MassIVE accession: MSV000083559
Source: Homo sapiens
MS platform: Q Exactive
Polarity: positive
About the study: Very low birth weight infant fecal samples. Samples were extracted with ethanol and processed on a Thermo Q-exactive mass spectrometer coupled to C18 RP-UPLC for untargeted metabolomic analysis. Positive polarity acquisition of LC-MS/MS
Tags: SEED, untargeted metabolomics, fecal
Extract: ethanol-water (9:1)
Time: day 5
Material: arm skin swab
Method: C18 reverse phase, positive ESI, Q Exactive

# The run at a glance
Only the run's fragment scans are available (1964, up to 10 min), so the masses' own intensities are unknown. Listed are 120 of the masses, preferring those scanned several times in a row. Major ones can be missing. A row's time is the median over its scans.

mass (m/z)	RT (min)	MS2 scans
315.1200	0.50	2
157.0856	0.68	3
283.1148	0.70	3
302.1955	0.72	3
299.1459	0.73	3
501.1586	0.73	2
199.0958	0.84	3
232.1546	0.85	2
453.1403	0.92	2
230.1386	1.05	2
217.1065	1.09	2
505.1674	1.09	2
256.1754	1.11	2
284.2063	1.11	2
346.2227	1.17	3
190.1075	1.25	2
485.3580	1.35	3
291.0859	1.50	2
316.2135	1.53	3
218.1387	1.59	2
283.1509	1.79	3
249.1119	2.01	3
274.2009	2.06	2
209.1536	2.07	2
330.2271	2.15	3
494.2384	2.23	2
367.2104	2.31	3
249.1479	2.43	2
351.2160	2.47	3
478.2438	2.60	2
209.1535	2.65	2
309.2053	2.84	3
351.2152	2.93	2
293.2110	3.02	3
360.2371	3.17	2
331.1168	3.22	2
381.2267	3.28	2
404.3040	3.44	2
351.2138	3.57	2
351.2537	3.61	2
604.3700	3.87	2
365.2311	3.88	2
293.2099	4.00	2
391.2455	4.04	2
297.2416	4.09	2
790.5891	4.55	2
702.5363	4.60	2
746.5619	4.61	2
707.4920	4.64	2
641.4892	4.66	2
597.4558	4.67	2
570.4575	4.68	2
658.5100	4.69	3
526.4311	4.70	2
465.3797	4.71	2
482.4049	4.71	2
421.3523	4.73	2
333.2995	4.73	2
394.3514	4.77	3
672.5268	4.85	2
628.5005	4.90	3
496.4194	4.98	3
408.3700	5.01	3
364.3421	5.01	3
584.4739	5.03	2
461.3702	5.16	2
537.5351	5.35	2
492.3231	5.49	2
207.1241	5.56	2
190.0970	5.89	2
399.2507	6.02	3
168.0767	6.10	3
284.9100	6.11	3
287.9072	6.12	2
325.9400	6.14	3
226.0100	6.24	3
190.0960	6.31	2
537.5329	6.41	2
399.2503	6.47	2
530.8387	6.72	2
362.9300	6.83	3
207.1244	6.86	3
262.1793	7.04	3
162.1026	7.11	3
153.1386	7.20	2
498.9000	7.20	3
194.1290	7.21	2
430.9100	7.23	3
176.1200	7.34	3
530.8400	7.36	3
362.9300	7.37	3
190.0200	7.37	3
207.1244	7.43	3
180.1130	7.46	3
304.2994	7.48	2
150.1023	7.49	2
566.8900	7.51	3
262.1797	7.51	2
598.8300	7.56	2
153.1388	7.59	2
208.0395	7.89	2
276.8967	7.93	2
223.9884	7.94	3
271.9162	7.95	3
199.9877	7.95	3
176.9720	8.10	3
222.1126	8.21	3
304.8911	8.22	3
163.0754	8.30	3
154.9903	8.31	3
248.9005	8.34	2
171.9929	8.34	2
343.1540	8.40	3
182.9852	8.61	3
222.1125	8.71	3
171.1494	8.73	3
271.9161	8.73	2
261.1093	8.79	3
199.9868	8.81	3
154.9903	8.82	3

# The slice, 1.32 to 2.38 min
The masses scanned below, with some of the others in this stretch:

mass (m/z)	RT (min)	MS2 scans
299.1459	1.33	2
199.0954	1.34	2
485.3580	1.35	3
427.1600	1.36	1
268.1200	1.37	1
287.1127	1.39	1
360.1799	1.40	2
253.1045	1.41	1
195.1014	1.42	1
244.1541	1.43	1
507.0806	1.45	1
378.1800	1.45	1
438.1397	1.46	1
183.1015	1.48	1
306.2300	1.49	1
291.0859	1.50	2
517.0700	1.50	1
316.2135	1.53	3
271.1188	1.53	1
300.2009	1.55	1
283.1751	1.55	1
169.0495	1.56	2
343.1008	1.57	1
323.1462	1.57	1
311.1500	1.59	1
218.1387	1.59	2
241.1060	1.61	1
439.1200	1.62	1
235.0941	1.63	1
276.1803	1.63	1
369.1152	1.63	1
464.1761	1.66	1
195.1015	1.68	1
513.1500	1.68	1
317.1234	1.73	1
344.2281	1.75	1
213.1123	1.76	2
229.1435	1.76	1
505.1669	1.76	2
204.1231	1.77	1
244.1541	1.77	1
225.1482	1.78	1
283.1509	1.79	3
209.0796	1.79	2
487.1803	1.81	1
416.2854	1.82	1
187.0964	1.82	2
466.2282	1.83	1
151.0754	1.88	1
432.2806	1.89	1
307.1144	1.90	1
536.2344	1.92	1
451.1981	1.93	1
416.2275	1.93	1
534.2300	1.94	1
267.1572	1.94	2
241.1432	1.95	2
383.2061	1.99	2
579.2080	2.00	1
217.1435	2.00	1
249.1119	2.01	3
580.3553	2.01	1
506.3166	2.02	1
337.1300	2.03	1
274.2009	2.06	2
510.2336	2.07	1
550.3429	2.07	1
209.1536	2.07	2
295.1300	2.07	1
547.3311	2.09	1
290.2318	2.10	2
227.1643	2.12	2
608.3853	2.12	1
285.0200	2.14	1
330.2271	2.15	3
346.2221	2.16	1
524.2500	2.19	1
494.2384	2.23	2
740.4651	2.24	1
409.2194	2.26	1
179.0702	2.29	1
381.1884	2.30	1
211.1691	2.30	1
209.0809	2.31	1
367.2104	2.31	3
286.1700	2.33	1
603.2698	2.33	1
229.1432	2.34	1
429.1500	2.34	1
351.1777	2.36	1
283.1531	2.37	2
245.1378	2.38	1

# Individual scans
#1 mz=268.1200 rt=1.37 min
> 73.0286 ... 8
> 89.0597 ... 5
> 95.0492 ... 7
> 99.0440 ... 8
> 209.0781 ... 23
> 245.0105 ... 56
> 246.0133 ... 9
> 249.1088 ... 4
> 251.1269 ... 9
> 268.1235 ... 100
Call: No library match. Formula: undetermined. Fragments with one fitting formula: 89.0597 C4H9O2+, 73.0286 C3H5O2+.

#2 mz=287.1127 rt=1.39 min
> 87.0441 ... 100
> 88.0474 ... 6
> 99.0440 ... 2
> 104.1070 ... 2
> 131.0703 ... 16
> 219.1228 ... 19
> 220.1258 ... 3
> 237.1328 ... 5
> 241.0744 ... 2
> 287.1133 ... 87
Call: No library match. Ranked ion formulas (unconfirmed): C13H19O7+, score 0.63; C14H15N4O3+, score 0.11. Top candidate: [M+H]+ of C13H18O7. Assuming C13H19O7+: peaks explained: 131.0703 C6H11O3+, 87.0441 C4H7O2+.

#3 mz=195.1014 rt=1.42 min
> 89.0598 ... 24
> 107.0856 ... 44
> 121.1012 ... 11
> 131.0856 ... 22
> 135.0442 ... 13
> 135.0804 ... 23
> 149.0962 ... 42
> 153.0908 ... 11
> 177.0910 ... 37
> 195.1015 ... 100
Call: Composition C11H15O3+; not identified further.
Peak formulas, by exact mass: m/z 107.0856 C8H11+ (C3H4O3 lost); m/z 121.1012 C9H13+ (C2H2O3 lost); m/z 131.0856 C10H11+ (CH2O2 + H2O lost); m/z 135.0442 C8H7O2+ (C3H8O lost); m/z 135.0804 C9H11O+ (C2H4O2 lost); m/z 149.0962 C10H13O+ (CH2O2 lost); m/z 153.0908 C9H13O2+ (C2H2O lost); m/z 177.0910 C11H13O2+ (H2O lost); m/z 195.1015 precursor

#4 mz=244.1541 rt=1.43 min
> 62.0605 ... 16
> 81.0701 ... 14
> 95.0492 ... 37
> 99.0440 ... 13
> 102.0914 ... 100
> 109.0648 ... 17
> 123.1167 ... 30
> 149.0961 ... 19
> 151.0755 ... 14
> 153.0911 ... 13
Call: Composition C12H22NO4+; not identified further.
Peak formulas, by exact mass: m/z 81.0701 C6H9+ (C6H13NO4 lost); m/z 95.0492 C6H7O+ (C6H15NO3 lost); m/z 99.0440 C5H7O2+ (C7H15NO2 lost); m/z 109.0648 C7H9O+ (C5H13NO3 lost); m/z 123.1167 C9H15+ (C3H7NO4 lost); m/z 149.0961 C10H13O+; m/z 151.0755 C9H11O2+; m/z 153.0911 C9H13O2+ (C3H9NO2 lost)

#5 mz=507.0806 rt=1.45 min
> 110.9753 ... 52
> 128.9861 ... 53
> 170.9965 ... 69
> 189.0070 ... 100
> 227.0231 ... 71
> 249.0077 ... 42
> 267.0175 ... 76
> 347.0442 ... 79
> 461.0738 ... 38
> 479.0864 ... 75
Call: Reads as metal adduct ion.

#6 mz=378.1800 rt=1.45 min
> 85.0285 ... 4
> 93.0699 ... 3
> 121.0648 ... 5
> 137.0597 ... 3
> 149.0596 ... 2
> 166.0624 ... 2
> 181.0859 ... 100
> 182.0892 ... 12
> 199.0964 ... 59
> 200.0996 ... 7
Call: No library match. Formula: undetermined.

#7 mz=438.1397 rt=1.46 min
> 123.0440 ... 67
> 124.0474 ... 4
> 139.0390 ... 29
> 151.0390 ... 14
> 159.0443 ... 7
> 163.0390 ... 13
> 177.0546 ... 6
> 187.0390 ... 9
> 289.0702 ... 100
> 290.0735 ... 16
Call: Likely formula C20H20O10 ([M+NH4]+, ion C20H24NO10+). Likely class: Flavonoids.
Peak formulas, by exact mass: m/z 123.0440 C7H7O2+; m/z 139.0390 C7H7O3+; m/z 151.0390 C8H7O3+; m/z 159.0443 C10H7O2+; m/z 163.0390 C9H7O3+; m/z 177.0546 C10H9O3+; m/z 187.0390 C11H7O3+; m/z 289.0702 C15H13O6+ (C5H11NO4 lost)

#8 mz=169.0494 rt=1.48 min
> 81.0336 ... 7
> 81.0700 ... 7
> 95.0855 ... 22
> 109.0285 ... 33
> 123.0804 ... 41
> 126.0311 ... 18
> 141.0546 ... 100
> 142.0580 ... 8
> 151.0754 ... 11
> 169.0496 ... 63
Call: Likely formula C8H8O4 ([M+H]+, ion C8H9O4+).
Peak formulas, by exact mass: m/z 81.0336 C5H5O+ (C3H4O3 lost); m/z 81.0700 C6H9+ (C2O4 lost); m/z 109.0285 C6H5O2+ (C2H4O2 lost); m/z 126.0311 C6H6O3+•; m/z 141.0546 C7H9O3+ (CO lost); m/z 169.0496 precursor
Possible structures for C8H8O4 [M+H]+ (probability): 2,6-Dimethoxyquinone, COC1=CC(=O)C=C(OC)C1=O, p=18%; 2,5-Dimethoxy-1,4-benzoquinone, COC1=CC(=O)C(OC)=CC1=O, p=14%; 4,5-dimethoxycyclohexa-3,5-diene-1,2-dione, COC1=CC(=O)C(=O)C=C1OC, p=5%; 3,5-dimethoxycyclohexa-3,5-diene-1,2-dione, COC1=CC(=O)C(=O)C(OC)=C1, p=4%; other, p=59%

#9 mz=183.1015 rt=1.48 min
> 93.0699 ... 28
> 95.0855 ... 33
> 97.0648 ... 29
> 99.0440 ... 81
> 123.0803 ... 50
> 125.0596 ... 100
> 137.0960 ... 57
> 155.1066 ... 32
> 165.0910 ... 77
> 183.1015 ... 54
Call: Composition C10H15O3+; not identified further.
Peak formulas, by exact mass: m/z 93.0699 C7H9+ (C3H6O3 lost); m/z 95.0855 C7H11+ (C3H4O3 lost); m/z 97.0648 C6H9O+ (C4H6O2 lost); m/z 99.0440 C5H7O2+ (C5H8O lost); m/z 123.0803 C8H11O+ (C2H4O2 lost); m/z 125.0596 C7H9O2+ (C3H6O lost); m/z 137.0960 C9H13O+ (CH2O2 lost); m/z 155.1066 C9H15O2+ (CO lost); m/z 165.0910 C10H13O2+ (H2O lost); m/z 183.1015 precursor

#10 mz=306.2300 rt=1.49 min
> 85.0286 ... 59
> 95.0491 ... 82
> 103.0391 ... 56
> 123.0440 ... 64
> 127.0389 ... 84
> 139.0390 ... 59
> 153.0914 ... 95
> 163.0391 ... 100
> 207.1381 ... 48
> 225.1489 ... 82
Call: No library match. Formula: undetermined. Fragments with one fitting formula: 103.0391 C4H7O3+, 85.0286 C4H5O2+.

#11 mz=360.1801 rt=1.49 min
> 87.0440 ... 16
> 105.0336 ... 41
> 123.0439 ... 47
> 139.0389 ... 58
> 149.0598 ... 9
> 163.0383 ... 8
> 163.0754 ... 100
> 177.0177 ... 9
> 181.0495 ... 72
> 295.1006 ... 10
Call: Composition C20H26NO5+; not identified further.
Peak formulas, by exact mass: m/z 87.0440 C4H7O2+; m/z 105.0336 C7H5O+; m/z 123.0439 C7H7O2+; m/z 139.0389 C7H7O3+; m/z 149.0598 C9H9O2+; m/z 163.0383 C9H7O3+ (C11H19NO2 lost); m/z 163.0754 C10H11O2+ (C10H15NO3 lost); m/z 177.0177 C9H5O4+ (C11H21NO lost); m/z 181.0495 C9H9O4+ (C11H17NO lost)
Possible structures for C20H22O5 [M+NH4]+ (probability): Di(propylene glycol) dibenzoate, CC(COCC(C)OC(=O)c1ccccc1)OC(=O)c1ccccc1, p=9%; 2-(2-benzoyloxypropoxy)propyl benzoate, CC(COC(=O)c1ccccc1)OCC(C)OC(=O)c1ccccc1, p=4%; 3-(3-benzoyloxypropoxy)propyl benzoate, O=C(OCCCOCCCOC(=O)c1ccccc1)c1ccccc1, p=4%; other, p=83%

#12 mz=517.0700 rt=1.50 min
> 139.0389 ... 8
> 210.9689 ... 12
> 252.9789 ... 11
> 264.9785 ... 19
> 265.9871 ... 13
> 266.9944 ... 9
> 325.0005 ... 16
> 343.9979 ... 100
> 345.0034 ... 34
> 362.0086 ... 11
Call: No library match. Ranked ion formulas (unconfirmed): C14H23N4O13P2+, score 0.09.

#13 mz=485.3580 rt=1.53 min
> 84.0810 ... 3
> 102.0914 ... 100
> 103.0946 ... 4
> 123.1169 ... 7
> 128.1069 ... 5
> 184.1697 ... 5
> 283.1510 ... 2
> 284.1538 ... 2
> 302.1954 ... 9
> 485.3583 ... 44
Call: [M+H]+ of C26H48N2O6, probably CC1(C)CC(OC(=O)CCC(=O)OC2CC(C)(C)N(CCO)C(C)(C)C2)CC(C)(C)N1CCO.
Peak formulas, by exact mass: m/z 102.0914 C5H12NO+; m/z 123.1169 C9H15+; m/z 128.1069 C7H14NO+; m/z 184.1697 C11H22NO+ from *C1CC(C)(C)N(CCO)C(C)(C)C1; m/z 302.1954 C15H28NO5+ from *OC(=O)CCC(=O)OC1CC(C)(C)N(CCO)C(C)(C)C1; m/z 485.3583 precursor
Possible structures for C26H48N2O6 [M+H]+ (probability): CC1(C)CC(OC(=O)CCC(=O)OC2CC(C)(C)N(CCO)C(C)(C)C2)CC(C)(C)N1CCO, p=72%; CCON1C(C)(C)CC(OC(=O)CCC(=O)OC2CC(C)(C)N(OCC)C(C)(C)C2)CC1(C)C, p=4%; other, p=24%

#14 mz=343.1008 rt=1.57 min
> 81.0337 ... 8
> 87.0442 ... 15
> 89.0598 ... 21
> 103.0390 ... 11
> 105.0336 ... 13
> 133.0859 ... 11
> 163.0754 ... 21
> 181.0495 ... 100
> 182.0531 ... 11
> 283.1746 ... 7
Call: Tentatively COc1cc(C(=O)OCC2OC(O)C(O)C(O)C2O)cc(OC)c1O or a related isomer (C15H20O10, [M+H-H2O]+).
Peak formulas, by exact mass: m/z 81.0337 C5H5O+; m/z 87.0442 C4H7O2+; m/z 89.0598 C4H9O2+; m/z 103.0390 C4H7O3+; m/z 105.0336 C7H5O+; m/z 133.0859 C6H13O3+; m/z 163.0754 C10H11O2+ (C5H8O7 lost); m/z 181.0495 C9H9O4+ (C6H10O5 lost)

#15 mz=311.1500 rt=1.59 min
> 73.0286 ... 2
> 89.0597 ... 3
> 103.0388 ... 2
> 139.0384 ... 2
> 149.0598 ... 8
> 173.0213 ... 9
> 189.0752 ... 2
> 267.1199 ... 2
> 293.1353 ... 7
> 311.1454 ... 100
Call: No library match. Formula: undetermined. Fragments with one fitting formula: 103.0388 C4H7O3+, 89.0597 C4H9O2+, 73.0286 C3H5O2+. Possible markers: 89.0597 (polyethylene glycol unit).

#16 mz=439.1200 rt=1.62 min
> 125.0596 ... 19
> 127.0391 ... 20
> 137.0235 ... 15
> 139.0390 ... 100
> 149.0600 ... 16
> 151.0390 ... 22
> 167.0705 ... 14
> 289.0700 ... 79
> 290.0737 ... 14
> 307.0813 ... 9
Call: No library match. Formula: undetermined.

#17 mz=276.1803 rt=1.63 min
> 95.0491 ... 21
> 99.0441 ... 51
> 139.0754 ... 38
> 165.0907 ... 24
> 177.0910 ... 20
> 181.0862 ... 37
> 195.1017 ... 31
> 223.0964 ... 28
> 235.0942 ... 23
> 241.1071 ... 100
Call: Composition C13H26NO5+; not identified further. A better scan would help confirm this.
Peak formulas, by exact mass: m/z 95.0491 C6H7O+; m/z 99.0441 C5H7O2+ (C8H19NO3 lost); m/z 139.0754 C8H11O2+; m/z 165.0907 C10H13O2+; m/z 177.0910 C11H13O2+; m/z 181.0862 C10H13O3+; m/z 195.1017 C11H15O3+

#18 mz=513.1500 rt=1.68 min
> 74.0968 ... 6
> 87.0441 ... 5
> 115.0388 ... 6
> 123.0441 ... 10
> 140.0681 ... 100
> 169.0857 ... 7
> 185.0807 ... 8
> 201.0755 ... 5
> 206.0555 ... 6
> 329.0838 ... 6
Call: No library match. Formula: undetermined. Fragments with one fitting formula: 115.0388 C5H7O3+, 87.0441 C4H7O2+, 74.0968 C4H12N+.

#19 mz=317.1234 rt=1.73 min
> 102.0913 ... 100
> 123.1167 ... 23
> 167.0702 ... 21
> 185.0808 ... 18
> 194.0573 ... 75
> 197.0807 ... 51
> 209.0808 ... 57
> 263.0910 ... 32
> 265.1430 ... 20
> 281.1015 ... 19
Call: Likely formula C14H20O8 ([M+H]+, ion C14H21O8+).
Peak formulas, by exact mass: m/z 123.1167 C9H15+ (C5H6O8 lost); m/z 167.0702 C9H11O3+ (C5H10O5 lost); m/z 185.0808 C9H13O4+ (C5H8O4 lost); m/z 194.0573 C10H10O4+•; m/z 197.0807 C10H13O4+ (C4H8O4 lost); m/z 209.0808 C11H13O4+ (C3H8O4 lost); m/z 263.0910 C14H15O5+ (3 H2O lost); m/z 281.1015 C14H17O6+ (2 H2O lost)

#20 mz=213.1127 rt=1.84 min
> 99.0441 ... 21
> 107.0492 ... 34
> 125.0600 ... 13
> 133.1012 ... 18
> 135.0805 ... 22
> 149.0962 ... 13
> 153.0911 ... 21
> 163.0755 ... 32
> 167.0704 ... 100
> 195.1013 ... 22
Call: Composition C11H17O4+; not identified further.
Peak formulas, by exact mass: m/z 99.0441 C5H7O2+ (C6H10O2 lost); m/z 107.0492 C7H7O+ (C4H10O3 lost); m/z 125.0600 C7H9O2+ (C4H8O2 lost); m/z 133.1012 C10H13+ (CH4O4 lost); m/z 135.0805 C9H11O+ (C2H6O3 lost); m/z 149.0962 C10H13O+ (CH2O2 + H2O lost); m/z 153.0911 C9H13O2+ (C2H4O2 lost); m/z 163.0755 C10H11O2+; m/z 167.0704 C9H11O3+ (C2H6O lost); m/z 195.1013 C11H15O3+ (H2O lost)

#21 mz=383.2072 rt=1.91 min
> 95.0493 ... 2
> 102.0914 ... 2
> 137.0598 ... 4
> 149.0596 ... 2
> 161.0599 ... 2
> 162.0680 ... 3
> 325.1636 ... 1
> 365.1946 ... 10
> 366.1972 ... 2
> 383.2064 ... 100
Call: Level 4: C20H30O7 | [M+H]+.
Peak formulas, by exact mass: m/z 95.0493 C6H7O+; m/z 137.0598 C8H9O2+; m/z 149.0596 C9H9O2+; m/z 161.0599 C10H9O2+; m/z 162.0680 C10H10O2+•; m/z 325.1636 C17H25O6+ (C3H6O lost); m/z 365.1946 C20H29O6+ (H2O lost); m/z 383.2064 precursor

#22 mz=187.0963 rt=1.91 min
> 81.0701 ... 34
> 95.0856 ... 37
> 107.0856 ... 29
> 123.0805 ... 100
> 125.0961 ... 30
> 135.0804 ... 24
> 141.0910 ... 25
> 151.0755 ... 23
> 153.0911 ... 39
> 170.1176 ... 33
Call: Likely formula C9H14O4 ([M+H]+, ion C9H15O4+).
Peak formulas, by exact mass: m/z 81.0701 C6H9+ (C3H6O4 lost); m/z 95.0856 C7H11+ (C2H4O4 lost); m/z 107.0856 C8H11+ (CH4O4 lost); m/z 123.0805 C8H11O+ (CH2O2 + H2O lost); m/z 125.0961 C8H13O+ (CH2O3 lost); m/z 141.0910 C8H13O2+ (CH2O2 lost); m/z 151.0755 C9H11O2+ (2 H2O lost)

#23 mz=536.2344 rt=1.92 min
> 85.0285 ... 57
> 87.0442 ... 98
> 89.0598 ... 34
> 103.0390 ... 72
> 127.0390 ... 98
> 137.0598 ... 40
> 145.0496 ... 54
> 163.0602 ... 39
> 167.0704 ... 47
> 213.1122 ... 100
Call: Likely formula C23H34O13 ([M+NH4]+, ion C23H38NO13+).
Peak formulas, by exact mass: m/z 85.0285 C4H5O2+; m/z 87.0442 C4H7O2+; m/z 89.0598 C4H9O2+; m/z 103.0390 C4H7O3+; m/z 127.0390 C6H7O3+; m/z 137.0598 C8H9O2+; m/z 145.0496 C6H9O4+; m/z 163.0602 C6H11O5+; m/z 167.0704 C9H11O3+; m/z 213.1122 C11H17O4+

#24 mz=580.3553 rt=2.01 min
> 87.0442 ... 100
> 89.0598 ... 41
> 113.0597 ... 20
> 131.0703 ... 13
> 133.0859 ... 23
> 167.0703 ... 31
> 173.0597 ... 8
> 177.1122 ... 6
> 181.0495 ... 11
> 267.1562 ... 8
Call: Tentative composition C24H54NO14+.
Peak formulas, by exact mass: m/z 87.0442 C4H7O2+; m/z 89.0598 C4H9O2+; m/z 113.0597 C6H9O2+; m/z 131.0703 C6H11O3+; m/z 133.0859 C6H13O3+; m/z 167.0703 C9H11O3+; m/z 173.0597 C11H9O2+; m/z 177.1122 C8H17O4+; m/z 181.0495 C9H9O4+
Possible structures for C24H50O14 [M+NH4]+ (probability): OCCOCCOCCOCCOCCOCCOOCCOCCOCCOCCOCCOCCO, p=20%; OCCOCCOCCOCCOCCOCCOCCOCCOCCOCCOCCOCCOO, p=5%; other, p=75%

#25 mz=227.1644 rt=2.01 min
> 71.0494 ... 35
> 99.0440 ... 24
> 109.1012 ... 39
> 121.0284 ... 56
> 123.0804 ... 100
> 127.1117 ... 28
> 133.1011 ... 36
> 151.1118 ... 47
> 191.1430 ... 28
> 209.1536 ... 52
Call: Likely formula C13H22O3 ([M+H]+, ion C13H23O3+).
Peak formulas, by exact mass: m/z 71.0494 C4H7O+ (C9H16O2 lost); m/z 99.0440 C5H7O2+ (C8H16O lost); m/z 109.1012 C8H13+ (C5H10O3 lost); m/z 123.0804 C8H11O+ (C5H12O2 lost); m/z 127.1117 C8H15O+ (C5H8O2 lost); m/z 133.1011 C10H13+; m/z 151.1118 C10H15O+ (C3H8O2 lost); m/z 191.1430 C13H19O+ (2 H2O lost); m/z 209.1536 C13H21O2+ (H2O lost)

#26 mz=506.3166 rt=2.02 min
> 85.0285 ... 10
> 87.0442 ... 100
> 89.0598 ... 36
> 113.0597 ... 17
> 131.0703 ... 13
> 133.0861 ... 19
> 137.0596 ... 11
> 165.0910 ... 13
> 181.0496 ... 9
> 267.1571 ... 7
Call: Tentative composition C21H48NO12+.
Peak formulas, by exact mass: m/z 85.0285 C4H5O2+; m/z 87.0442 C4H7O2+; m/z 89.0598 C4H9O2+; m/z 113.0597 C6H9O2+; m/z 131.0703 C6H11O3+; m/z 133.0861 C6H13O3+; m/z 137.0596 C8H9O2+; m/z 165.0910 C10H13O2+; m/z 181.0496 C9H9O4+
Possible structures for C21H44O12 [M+NH4]+ (probability): OCCOCCOCC(COCCOCCO)(COCCOCCO)COCCOCCO, p=10%; COC(O)COCCOCCOCCOCCOCCOCCOCCOCCOCCO, p=5%; other, p=85%

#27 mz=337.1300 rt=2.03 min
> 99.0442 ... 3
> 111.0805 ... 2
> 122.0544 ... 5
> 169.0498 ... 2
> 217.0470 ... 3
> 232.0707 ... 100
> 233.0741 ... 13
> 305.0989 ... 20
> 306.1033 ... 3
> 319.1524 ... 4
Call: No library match. Ranked ion formulas (unconfirmed): C18H17N4O3+, score 0.08.

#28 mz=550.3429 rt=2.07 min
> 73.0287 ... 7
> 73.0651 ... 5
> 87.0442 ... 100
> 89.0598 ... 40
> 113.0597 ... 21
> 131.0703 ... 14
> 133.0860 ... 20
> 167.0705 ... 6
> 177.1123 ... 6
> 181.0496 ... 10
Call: Likely formula C23H48O13 ([M+NH4]+, ion C23H52NO13+).
Peak formulas, by exact mass: m/z 73.0287 C3H5O2+; m/z 73.0651 C4H9O+; m/z 87.0442 C4H7O2+; m/z 89.0598 C4H9O2+; m/z 113.0597 C6H9O2+; m/z 131.0703 C6H11O3+; m/z 133.0860 C6H13O3+; m/z 167.0705 C9H11O3+; m/z 177.1123 C8H17O4+; m/z 181.0496 C9H9O4+
Possible structures for C23H48O13 [M+NH4]+ (probability): COC(O)COCCOCCOCCOCCOCCOCCOCCOCCOCCOCCO, p=18%; OCCOCCOCCOCC(COCCOCCO)(COCCOCCO)COCCOCCO, p=4%; other, p=78%

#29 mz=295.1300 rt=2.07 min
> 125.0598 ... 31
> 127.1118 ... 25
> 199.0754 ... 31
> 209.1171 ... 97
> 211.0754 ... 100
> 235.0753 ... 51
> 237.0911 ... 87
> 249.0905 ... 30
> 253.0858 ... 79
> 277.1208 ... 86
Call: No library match. Formula: undetermined. Losses from the precursor: H2O to 277.1208.

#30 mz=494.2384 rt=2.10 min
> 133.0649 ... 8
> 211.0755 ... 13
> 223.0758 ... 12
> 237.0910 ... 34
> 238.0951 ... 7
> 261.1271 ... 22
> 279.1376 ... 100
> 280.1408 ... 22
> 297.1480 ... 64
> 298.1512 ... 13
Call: Composition C25H36NO9+; not identified further.
Peak formulas, by exact mass: m/z 133.0649 C9H9O+; m/z 211.0755 C14H11O2+; m/z 223.0758 C15H11O2+; m/z 237.0910 C16H13O2+; m/z 261.1271 C19H17O+; m/z 297.1480 C19H21O3+ (C6H15NO6 lost)

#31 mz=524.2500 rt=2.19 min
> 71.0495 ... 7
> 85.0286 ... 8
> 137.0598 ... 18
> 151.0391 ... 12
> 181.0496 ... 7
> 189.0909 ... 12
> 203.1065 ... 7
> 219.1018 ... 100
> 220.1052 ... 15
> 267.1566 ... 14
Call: Likely formula C26H34O10 ([M+NH4]+, ion C26H38NO10+).
Peak formulas, by exact mass: m/z 71.0495 C4H7O+; m/z 85.0286 C4H5O2+; m/z 137.0598 C8H9O2+; m/z 151.0391 C8H7O3+; m/z 181.0496 C9H9O4+; m/z 189.0909 C12H13O2+; m/z 203.1065 C13H15O2+; m/z 219.1018 C13H15O3+

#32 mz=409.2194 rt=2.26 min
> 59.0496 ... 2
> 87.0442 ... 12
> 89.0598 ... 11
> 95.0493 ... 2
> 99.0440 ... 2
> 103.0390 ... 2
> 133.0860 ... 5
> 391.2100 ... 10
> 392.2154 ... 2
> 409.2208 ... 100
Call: Likely formula C20H34O7 ([M+Na]+, ion C20H34NaO7+).
Peak formulas, by exact mass: m/z 59.0496 C3H7O+; m/z 87.0442 C4H7O2+; m/z 89.0598 C4H9O2+; m/z 95.0493 C6H7O+; m/z 99.0440 C5H7O2+; m/z 103.0390 C4H7O3+; m/z 133.0860 C6H13O3+; m/z 391.2100 C20H32NaO6+ (H2O lost); m/z 409.2208 precursor

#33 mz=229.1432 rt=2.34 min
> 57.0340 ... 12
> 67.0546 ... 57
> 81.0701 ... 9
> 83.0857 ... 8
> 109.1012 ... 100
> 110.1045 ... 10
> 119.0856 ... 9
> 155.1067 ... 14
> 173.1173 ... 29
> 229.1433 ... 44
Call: Likely formula C12H20O4 ([M+H]+, ion C12H21O4+).
Peak formulas, by exact mass: m/z 57.0340 C3H5O+ (C9H16O3 lost); m/z 67.0546 C5H7+ (C7H14O4 lost); m/z 81.0701 C6H9+ (C6H12O4 lost); m/z 83.0857 C6H11+ (C6H10O4 lost); m/z 109.1012 C8H13+ (C4H8O4 lost); m/z 119.0856 C9H11+; m/z 155.1067 C9H15O2+ (C3H6O2 lost); m/z 173.1173 C9H17O3+ (C3H4O lost); m/z 229.1433 precursor

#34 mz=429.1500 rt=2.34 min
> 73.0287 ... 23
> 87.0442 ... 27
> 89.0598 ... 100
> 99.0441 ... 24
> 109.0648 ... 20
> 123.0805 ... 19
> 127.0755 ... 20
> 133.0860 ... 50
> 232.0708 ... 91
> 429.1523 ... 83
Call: Likely formula C21H26O8 ([M+Na]+, ion C21H26NaO8+).
Peak formulas, by exact mass: m/z 73.0287 C3H5O2+; m/z 87.0442 C4H7O2+; m/z 89.0598 C4H9O2+; m/z 99.0441 C5H7O2+; m/z 109.0648 C7H9O+; m/z 123.0805 C8H11O+; m/z 127.0755 C7H11O2+; m/z 133.0860 C6H13O3+; m/z 232.0708 C11H13NaO4+•; m/z 429.1523 precursor
Possible structures for C21H26O8 [M+Na]+ (probability): COc1cc(C(O)C(CO)Oc2c(OC)cc(C=CCO)cc2OC)ccc1O, p=47%; other, p=53%

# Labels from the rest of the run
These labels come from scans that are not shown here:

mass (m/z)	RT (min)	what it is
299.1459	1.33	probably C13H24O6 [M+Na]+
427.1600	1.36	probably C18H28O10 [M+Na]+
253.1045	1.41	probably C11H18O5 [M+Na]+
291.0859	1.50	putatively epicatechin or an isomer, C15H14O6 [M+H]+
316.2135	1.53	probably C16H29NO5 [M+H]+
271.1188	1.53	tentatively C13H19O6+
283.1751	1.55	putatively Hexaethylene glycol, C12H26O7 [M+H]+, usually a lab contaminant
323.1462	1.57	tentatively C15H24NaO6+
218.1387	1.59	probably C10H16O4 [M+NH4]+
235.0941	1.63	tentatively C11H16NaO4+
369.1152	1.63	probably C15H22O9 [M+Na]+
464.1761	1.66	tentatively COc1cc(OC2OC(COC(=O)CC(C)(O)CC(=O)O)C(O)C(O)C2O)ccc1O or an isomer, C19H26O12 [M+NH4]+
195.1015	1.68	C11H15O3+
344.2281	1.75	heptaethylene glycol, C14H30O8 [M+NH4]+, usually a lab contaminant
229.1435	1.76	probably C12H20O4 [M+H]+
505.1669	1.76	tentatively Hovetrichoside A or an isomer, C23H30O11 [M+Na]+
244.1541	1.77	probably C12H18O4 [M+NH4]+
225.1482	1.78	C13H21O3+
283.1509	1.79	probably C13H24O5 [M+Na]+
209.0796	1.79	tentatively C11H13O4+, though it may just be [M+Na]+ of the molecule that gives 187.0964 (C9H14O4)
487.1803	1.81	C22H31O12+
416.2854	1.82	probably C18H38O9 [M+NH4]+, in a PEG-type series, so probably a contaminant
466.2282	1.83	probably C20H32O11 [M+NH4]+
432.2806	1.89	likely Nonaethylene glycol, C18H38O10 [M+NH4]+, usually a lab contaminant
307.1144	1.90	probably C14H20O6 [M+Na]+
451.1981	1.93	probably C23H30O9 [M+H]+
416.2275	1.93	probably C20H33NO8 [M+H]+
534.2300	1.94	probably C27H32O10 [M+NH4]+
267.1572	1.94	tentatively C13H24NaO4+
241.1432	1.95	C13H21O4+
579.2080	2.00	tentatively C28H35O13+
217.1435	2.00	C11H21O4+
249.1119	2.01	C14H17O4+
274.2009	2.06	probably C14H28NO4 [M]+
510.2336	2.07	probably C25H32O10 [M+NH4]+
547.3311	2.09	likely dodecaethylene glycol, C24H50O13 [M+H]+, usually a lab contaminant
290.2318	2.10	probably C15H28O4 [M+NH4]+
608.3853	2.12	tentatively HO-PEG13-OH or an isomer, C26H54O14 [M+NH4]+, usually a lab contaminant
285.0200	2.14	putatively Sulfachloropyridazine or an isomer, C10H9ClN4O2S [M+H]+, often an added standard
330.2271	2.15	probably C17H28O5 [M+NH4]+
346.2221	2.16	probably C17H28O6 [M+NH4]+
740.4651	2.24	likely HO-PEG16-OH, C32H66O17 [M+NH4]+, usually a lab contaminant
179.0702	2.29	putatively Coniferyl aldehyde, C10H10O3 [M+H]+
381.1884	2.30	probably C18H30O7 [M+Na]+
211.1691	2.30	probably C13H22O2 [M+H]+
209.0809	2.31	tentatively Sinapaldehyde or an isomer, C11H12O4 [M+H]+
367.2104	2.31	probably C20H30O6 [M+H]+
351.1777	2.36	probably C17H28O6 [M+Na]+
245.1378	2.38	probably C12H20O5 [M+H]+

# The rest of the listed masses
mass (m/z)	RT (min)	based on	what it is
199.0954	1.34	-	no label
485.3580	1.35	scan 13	likely CC1(C)CC(OC(=O)CCC(=O)OC2CC(C)(C)N(CCO)C(C)(C)C2)CC(C)(C)N1CCO, C26H48N2O6 [M+H]+, usually a lab contaminant
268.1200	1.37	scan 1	no label
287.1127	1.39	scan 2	no label
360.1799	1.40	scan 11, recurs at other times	C20H26NO5+ (perhaps background, or a peak's tail)
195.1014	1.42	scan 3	C11H15O3+
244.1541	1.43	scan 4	C12H22NO4+
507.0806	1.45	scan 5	probably a metal adduct ion
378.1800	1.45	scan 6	no label
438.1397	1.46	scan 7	probably C20H20O10 [M+NH4]+
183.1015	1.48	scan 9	C10H15O3+
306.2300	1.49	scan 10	no label
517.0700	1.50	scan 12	no label
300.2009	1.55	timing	probably [M+NH4]+ of the molecule that gives 283.1751 (putatively Hexaethylene glycol), usually a lab contaminant
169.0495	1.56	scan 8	probably C8H8O4 [M+H]+
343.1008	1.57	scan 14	tentatively COc1cc(C(=O)OCC2OC(O)C(O)C(O)C2O)cc(OC)c1O or an isomer, C15H20O10 [M+H-H2O]+
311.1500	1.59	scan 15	no label
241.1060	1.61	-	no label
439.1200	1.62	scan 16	no label
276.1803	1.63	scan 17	probably C13H26NO5+
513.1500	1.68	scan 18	no label
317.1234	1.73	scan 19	probably C14H20O8 [M+H]+
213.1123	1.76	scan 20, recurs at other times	C11H17O4+ (perhaps background, or a peak's tail)
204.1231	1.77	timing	probably [M+NH4]+ of the molecule that gives 187.0964 (C9H14O4)
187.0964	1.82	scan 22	probably C9H14O4 [M+H]+
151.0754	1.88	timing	probably [M+H-2H2O]+ of the molecule that gives 187.0964 (C9H14O4)
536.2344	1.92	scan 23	probably C23H34O13 [M+NH4]+
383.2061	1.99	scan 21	probably C20H30O7 [M+H]+
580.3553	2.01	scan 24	tentatively C24H54NO14+
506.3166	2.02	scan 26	tentatively C21H48NO12+, in a PEG-type series, so probably a contaminant
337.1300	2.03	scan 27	no label
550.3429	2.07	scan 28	probably C23H48O13 [M+NH4]+, in a PEG-type series, so probably a contaminant
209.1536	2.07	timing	probably [M+H-H2O]+ of the molecule that gives 227.1643 (C13H22O3)
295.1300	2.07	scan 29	no label
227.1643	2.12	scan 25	probably C13H22O3 [M+H]+
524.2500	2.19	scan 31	probably C26H34O10 [M+NH4]+
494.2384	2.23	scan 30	C25H36NO9+
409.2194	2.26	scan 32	probably C20H34O7 [M+Na]+
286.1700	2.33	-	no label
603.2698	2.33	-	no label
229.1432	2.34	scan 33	probably C12H20O4 [M+H]+
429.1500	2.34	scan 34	probably C21H26O8 [M+Na]+
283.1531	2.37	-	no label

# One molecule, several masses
- At 1.55 min, 2 masses probably come from one molecule, putatively Hexaethylene glycol (C12H26O7), usually a lab contaminant: 283.1751 [M+H]+ and 300.2009 [M+NH4]+.
- At 1.82 min, 3 masses probably come from one molecule, C9H14O4: 187.0964 [M+H]+, 204.1231 [M+NH4]+ and 151.0754 [M+H-2H2O]+.
- At 2.12 min, 2 masses probably come from one molecule, C13H22O3: 227.1643 [M+H]+ and 209.1536 [M+H-H2O]+.